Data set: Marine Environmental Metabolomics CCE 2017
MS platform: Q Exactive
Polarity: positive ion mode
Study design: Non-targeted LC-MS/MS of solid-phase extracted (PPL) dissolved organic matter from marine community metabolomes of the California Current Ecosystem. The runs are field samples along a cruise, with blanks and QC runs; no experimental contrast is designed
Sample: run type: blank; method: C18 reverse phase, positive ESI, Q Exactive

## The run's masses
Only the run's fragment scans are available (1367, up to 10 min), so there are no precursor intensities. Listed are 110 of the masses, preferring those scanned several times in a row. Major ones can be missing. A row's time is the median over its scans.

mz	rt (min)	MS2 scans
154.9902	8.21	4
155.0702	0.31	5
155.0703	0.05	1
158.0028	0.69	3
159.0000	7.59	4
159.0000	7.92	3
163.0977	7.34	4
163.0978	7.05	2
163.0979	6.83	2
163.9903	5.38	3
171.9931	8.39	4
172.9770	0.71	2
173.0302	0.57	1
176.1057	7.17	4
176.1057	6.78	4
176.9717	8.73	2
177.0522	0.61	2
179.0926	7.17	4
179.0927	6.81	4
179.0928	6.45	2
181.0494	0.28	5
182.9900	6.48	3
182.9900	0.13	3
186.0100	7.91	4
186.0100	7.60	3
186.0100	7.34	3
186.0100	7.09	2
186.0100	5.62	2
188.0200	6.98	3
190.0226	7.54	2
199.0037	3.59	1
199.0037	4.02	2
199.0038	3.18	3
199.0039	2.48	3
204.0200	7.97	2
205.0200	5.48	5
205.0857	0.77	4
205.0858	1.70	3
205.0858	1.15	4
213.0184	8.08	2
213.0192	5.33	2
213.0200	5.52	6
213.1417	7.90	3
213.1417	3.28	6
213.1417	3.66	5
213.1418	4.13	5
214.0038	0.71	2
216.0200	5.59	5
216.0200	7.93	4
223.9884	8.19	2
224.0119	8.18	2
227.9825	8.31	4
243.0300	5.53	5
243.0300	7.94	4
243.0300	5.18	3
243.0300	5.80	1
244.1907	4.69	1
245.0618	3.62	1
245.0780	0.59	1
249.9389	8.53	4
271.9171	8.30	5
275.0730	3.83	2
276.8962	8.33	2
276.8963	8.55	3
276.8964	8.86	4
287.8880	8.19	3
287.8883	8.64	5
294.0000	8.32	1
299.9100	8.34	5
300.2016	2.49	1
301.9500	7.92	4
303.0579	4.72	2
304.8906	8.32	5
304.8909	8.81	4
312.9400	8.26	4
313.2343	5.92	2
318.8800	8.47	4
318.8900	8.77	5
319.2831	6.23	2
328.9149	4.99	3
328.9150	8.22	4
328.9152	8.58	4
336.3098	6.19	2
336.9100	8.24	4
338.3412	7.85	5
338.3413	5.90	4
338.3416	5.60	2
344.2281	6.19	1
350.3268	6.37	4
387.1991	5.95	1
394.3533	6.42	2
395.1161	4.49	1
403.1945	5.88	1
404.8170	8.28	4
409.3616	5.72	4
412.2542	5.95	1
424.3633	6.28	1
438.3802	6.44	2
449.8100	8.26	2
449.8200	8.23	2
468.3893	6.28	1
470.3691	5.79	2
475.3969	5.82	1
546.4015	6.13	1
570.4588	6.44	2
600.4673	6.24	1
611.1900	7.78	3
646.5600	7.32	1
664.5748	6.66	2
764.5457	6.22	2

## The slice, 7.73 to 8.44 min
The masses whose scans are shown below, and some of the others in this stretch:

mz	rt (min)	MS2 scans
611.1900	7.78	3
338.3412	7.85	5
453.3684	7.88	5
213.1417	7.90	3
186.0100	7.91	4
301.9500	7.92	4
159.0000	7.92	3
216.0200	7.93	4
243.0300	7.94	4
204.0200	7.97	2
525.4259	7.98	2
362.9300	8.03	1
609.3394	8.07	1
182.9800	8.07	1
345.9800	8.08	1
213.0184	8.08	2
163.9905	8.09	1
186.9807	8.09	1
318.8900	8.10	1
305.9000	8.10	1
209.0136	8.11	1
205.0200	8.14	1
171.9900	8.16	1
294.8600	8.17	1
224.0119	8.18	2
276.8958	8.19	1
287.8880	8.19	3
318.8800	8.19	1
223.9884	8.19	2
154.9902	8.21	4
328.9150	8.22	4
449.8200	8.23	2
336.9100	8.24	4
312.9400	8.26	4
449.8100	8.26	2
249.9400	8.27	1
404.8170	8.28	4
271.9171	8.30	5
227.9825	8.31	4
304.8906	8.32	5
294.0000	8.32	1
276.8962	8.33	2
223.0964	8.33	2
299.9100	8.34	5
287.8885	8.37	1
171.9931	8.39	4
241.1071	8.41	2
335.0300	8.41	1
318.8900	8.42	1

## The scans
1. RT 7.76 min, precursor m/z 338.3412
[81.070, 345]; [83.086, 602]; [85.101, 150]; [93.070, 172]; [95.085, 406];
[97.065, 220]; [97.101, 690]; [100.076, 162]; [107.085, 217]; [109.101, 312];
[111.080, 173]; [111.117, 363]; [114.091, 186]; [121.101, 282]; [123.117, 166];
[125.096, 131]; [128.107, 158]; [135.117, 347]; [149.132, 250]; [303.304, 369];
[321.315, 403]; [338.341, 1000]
Ion C22H44NO+, likely [M+H]+ of C22H43NO; structure open. (p = 0.98). Likely class: Fatty Acyls.
Peak assignments:
  81.070 = C6H9+
  83.086 = C6H11+
  85.101 = C6H13+
  93.070 = C7H9+
  95.085 = C7H11+
  97.065 = C6H9O+
  97.101 = C7H13+
  100.076 = C5H10NO+
  107.085 = C8H11+
  109.101 = C8H13+
  111.080 = C7H11O+
  111.117 = C8H15+
  114.091 = C6H12NO+
  121.101 = C9H13+
  123.117 = C9H15+
  125.096 = C8H13O+
  128.107 = C7H14NO+
  135.117 = C10H15+
  149.132 = C11H17+
  303.304 = C22H39+ (H2O + NH3 lost)
  321.315 = C22H41O+ (NH3 lost)
  338.341 = C22H44NO+ precursor

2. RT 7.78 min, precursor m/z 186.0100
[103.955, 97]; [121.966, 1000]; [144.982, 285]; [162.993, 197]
Likely inorganic or metal-containing ion. (p = 0.80)

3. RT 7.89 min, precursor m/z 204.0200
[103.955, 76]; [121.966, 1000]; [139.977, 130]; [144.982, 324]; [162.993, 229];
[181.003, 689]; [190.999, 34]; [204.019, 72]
Likely metal adduct ion. (p = 0.71)

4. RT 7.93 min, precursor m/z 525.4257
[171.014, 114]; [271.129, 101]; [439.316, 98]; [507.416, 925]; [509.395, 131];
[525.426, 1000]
C30H57N2O5+ fits the precursor's mass; [M+H]+ of C30H56N2O5. Structure not assigned.
Peak assignments:
  271.129 = C12H19N2O5+
  439.316 = C24H43N2O5+ (C6H14 lost)
  507.416 = C30H55N2O4+ (H2O lost)
  509.395 = C29H53N2O5+ (CH4 lost)
  525.426 = C30H57N2O5+ precursor

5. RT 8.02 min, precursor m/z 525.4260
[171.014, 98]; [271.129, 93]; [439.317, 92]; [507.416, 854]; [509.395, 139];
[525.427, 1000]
C30H57N2O5+ fits the precursor's mass; [M+H]+ of C30H56N2O5. Structure not assigned.
Peak assignments:
  271.129 = C12H19N2O5+
  439.317 = C24H43N2O5+ (C6H14 lost)
  507.416 = C30H55N2O4+ (H2O lost)
  509.395 = C29H53N2O5+ (CH4 lost)
  525.427 = C30H57N2O5+ precursor

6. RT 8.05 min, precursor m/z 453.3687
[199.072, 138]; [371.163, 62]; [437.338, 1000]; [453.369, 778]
Tentative formulas, best first: C26H49N2O4+, score 0.82. The first would be C26H48N2O4 as [M+H]+. Under C26H49N2O4+: fragment formulas: 437.338 C25H45N2O4+, 199.072 C8H11N2O4+.

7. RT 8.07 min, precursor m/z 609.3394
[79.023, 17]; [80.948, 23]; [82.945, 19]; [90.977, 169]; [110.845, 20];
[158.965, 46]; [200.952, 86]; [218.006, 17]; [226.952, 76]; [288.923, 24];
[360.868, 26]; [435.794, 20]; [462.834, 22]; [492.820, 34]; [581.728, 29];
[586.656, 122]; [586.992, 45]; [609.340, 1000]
Composition C34H50NaO8+; not identified further. This ion alone may not settle the call.

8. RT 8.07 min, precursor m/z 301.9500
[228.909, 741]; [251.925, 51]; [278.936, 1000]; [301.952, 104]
Likely inorganic or metal-containing ion. (p = 0.80)

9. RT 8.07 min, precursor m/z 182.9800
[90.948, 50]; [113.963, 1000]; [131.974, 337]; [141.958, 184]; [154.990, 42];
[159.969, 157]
Likely inorganic or metal-containing ion. (p = 0.80)

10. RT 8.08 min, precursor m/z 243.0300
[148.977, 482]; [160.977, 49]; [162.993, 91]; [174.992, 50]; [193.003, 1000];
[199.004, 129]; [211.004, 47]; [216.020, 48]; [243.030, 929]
Likely metal adduct ion. (p = 0.58)

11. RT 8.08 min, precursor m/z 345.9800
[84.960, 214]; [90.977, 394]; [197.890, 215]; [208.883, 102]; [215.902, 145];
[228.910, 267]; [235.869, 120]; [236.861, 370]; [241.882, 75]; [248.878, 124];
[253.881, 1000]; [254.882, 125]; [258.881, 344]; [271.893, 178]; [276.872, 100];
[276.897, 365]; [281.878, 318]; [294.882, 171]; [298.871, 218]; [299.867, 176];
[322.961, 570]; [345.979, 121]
Likely inorganic or metal-containing ion. (p = 0.65)

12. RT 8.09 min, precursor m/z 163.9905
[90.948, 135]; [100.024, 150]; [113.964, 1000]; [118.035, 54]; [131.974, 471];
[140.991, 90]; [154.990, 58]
Likely inorganic or metal-containing ion. (p = 0.80)

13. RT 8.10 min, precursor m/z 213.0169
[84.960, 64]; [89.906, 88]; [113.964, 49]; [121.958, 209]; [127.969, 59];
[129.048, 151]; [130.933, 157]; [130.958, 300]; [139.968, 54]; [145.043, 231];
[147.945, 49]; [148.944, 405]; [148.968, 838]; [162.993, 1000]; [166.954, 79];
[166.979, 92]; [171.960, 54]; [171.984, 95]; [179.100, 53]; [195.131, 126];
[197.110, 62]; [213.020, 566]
Likely inorganic or metal-containing ion. (p = 0.65)

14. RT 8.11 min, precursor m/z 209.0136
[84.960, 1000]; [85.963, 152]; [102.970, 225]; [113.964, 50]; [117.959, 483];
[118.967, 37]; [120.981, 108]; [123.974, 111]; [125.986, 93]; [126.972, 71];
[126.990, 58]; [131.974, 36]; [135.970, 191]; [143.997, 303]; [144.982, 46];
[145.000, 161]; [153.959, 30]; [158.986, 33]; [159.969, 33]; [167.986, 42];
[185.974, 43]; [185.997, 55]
Likely inorganic or metal-containing ion. (p = 0.80)

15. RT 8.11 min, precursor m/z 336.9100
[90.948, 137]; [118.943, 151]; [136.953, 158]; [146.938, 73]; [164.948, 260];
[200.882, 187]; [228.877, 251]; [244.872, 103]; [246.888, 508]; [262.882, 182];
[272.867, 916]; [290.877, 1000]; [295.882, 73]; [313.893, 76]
Likely inorganic or metal-containing ion. (p = 0.80)

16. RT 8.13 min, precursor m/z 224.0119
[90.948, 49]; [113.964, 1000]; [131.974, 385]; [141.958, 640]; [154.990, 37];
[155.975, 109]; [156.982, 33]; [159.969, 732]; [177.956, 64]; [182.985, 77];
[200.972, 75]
Likely inorganic or metal-containing ion. (p = 0.80)

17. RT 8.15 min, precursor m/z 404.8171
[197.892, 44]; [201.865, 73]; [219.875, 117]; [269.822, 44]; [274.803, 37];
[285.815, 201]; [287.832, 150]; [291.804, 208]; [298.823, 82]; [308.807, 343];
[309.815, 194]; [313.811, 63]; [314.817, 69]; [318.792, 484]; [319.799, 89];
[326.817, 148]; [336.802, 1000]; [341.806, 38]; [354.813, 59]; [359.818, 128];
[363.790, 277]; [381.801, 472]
Likely inorganic or metal-containing ion. (p = 0.80)

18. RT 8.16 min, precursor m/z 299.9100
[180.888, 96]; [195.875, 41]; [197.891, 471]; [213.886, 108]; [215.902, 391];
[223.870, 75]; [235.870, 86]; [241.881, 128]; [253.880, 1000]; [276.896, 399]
Likely inorganic or metal-containing ion. (p = 0.80)

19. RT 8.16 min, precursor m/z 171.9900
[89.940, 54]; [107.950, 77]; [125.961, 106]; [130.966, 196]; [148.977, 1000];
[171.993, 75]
Likely inorganic or metal-containing ion. (p = 0.80)

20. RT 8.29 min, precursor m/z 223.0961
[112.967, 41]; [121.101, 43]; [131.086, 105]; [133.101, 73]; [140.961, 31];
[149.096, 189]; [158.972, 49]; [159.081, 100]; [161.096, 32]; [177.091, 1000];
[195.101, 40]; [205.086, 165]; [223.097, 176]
Ion C12H15O4+, likely [M+H]+ of C12H14O4; structure open. (p = 0.86).
Peak assignments:
  121.101 = C9H13+ (C3H2O4 lost)
  131.086 = C10H11+ (C2H4O4 lost)
  133.101 = C10H13+ (C2H2O4 lost)
  149.096 = C10H13O+ (C2H2O3 lost)
  159.081 = C11H11O+ (CH2O2 + H2O lost)
  177.091 = C11H13O2+ (CH2O2 lost)
  205.086 = C12H13O3+ (H2O lost)
  223.097 = C12H15O4+ precursor

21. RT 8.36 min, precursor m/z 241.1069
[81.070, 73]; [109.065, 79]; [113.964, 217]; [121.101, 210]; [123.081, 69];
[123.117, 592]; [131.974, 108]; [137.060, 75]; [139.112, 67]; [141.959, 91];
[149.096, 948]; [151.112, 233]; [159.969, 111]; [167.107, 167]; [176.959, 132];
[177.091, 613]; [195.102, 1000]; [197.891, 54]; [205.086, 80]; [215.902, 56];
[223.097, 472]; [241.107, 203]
Ion C12H17O5+, likely [M+H]+ of C12H16O5; structure open. (p = 0.97).
Peak assignments:
  81.070 = C6H9+ (C6H8O5 lost)
  109.065 = C7H9O+ (C5H8O4 lost)
  121.101 = C9H13+ (C3H4O5 lost)
  123.081 = C8H11O+ (C4H6O4 lost)
  123.117 = C9H15+ (C3H2O5 lost)
  137.060 = C8H9O2+ (C4H8O3 lost)
  139.112 = C9H15O+ (C3H2O4 lost)
  149.096 = C10H13O+ (C2H4O4 lost)
  151.112 = C10H15O+ (C2H2O4 lost)
  167.107 = C10H15O2+ (C2H2O3 lost)
  177.091 = C11H13O2+ (CH2O2 + H2O lost)
  195.102 = C11H15O3+ (CH2O2 lost)
  205.086 = C12H13O3+ (2 H2O lost)
  223.097 = C12H15O4+ (H2O lost)
  241.107 = C12H17O5+ precursor

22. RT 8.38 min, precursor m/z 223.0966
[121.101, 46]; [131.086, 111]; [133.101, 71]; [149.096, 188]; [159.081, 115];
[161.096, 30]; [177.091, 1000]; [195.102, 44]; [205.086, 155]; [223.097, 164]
Composition C12H15O4+; not identified further. (p = 1.00).
Peak assignments:
  121.101 = C9H13+ (C3H2O4 lost)
  131.086 = C10H11+ (C2H4O4 lost)
  133.101 = C10H13+ (C2H2O4 lost)
  149.096 = C10H13O+ (C2H2O3 lost)
  159.081 = C11H11O+ (CH2O2 + H2O lost)
  177.091 = C11H13O2+ (CH2O2 lost)
  195.102 = C11H15O3+ (CO lost)
  205.086 = C12H13O3+ (H2O lost)
  223.097 = C12H15O4+ precursor

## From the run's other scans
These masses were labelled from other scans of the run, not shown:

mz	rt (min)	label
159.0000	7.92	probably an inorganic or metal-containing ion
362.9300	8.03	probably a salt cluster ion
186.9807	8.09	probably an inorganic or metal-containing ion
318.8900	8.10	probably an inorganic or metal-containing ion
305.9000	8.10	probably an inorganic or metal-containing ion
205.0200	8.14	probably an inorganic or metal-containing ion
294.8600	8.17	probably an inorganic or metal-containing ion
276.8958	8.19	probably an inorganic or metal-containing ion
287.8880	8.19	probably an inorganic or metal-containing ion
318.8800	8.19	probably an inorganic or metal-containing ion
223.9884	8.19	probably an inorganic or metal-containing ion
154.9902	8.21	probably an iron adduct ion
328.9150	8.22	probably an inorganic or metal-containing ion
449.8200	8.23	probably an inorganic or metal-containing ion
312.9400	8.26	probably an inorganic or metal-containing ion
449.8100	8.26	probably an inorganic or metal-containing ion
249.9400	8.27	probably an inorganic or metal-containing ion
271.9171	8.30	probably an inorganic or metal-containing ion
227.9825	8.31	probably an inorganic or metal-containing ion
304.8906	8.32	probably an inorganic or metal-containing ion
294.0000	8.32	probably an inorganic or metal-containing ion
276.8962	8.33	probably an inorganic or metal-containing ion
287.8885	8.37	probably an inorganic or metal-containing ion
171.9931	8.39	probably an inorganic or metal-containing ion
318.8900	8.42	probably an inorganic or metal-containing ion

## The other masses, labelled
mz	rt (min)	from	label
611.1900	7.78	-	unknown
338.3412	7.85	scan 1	probably C22H43NO [M+H]+
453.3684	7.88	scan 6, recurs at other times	unknown (perhaps background, or a peak's tail)
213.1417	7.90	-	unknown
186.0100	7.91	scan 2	probably an inorganic or metal-containing ion
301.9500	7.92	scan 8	probably an inorganic or metal-containing ion
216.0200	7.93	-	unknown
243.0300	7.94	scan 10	probably a metal adduct ion
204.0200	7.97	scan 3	probably a metal adduct ion
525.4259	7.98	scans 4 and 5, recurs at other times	probably C30H56N2O5 [M+H]+ (perhaps background, or a peak's tail)
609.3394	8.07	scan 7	probably C34H50NaO8+
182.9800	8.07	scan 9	probably an inorganic or metal-containing ion
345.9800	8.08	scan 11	probably an inorganic or metal-containing ion
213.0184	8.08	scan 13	probably an inorganic or metal-containing ion
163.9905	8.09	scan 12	probably an inorganic or metal-containing ion
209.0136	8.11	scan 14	probably an inorganic or metal-containing ion
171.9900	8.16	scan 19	probably an inorganic or metal-containing ion
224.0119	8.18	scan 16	probably an inorganic or metal-containing ion
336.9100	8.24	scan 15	probably an inorganic or metal-containing ion
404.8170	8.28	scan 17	probably an inorganic or metal-containing ion
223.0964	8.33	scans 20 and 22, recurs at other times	probably C12H14O4 [M+H]+ (perhaps background, or a peak's tail)
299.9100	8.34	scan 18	probably an inorganic or metal-containing ion
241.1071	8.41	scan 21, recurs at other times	probably C12H16O5 [M+H]+ (perhaps background, or a peak's tail)
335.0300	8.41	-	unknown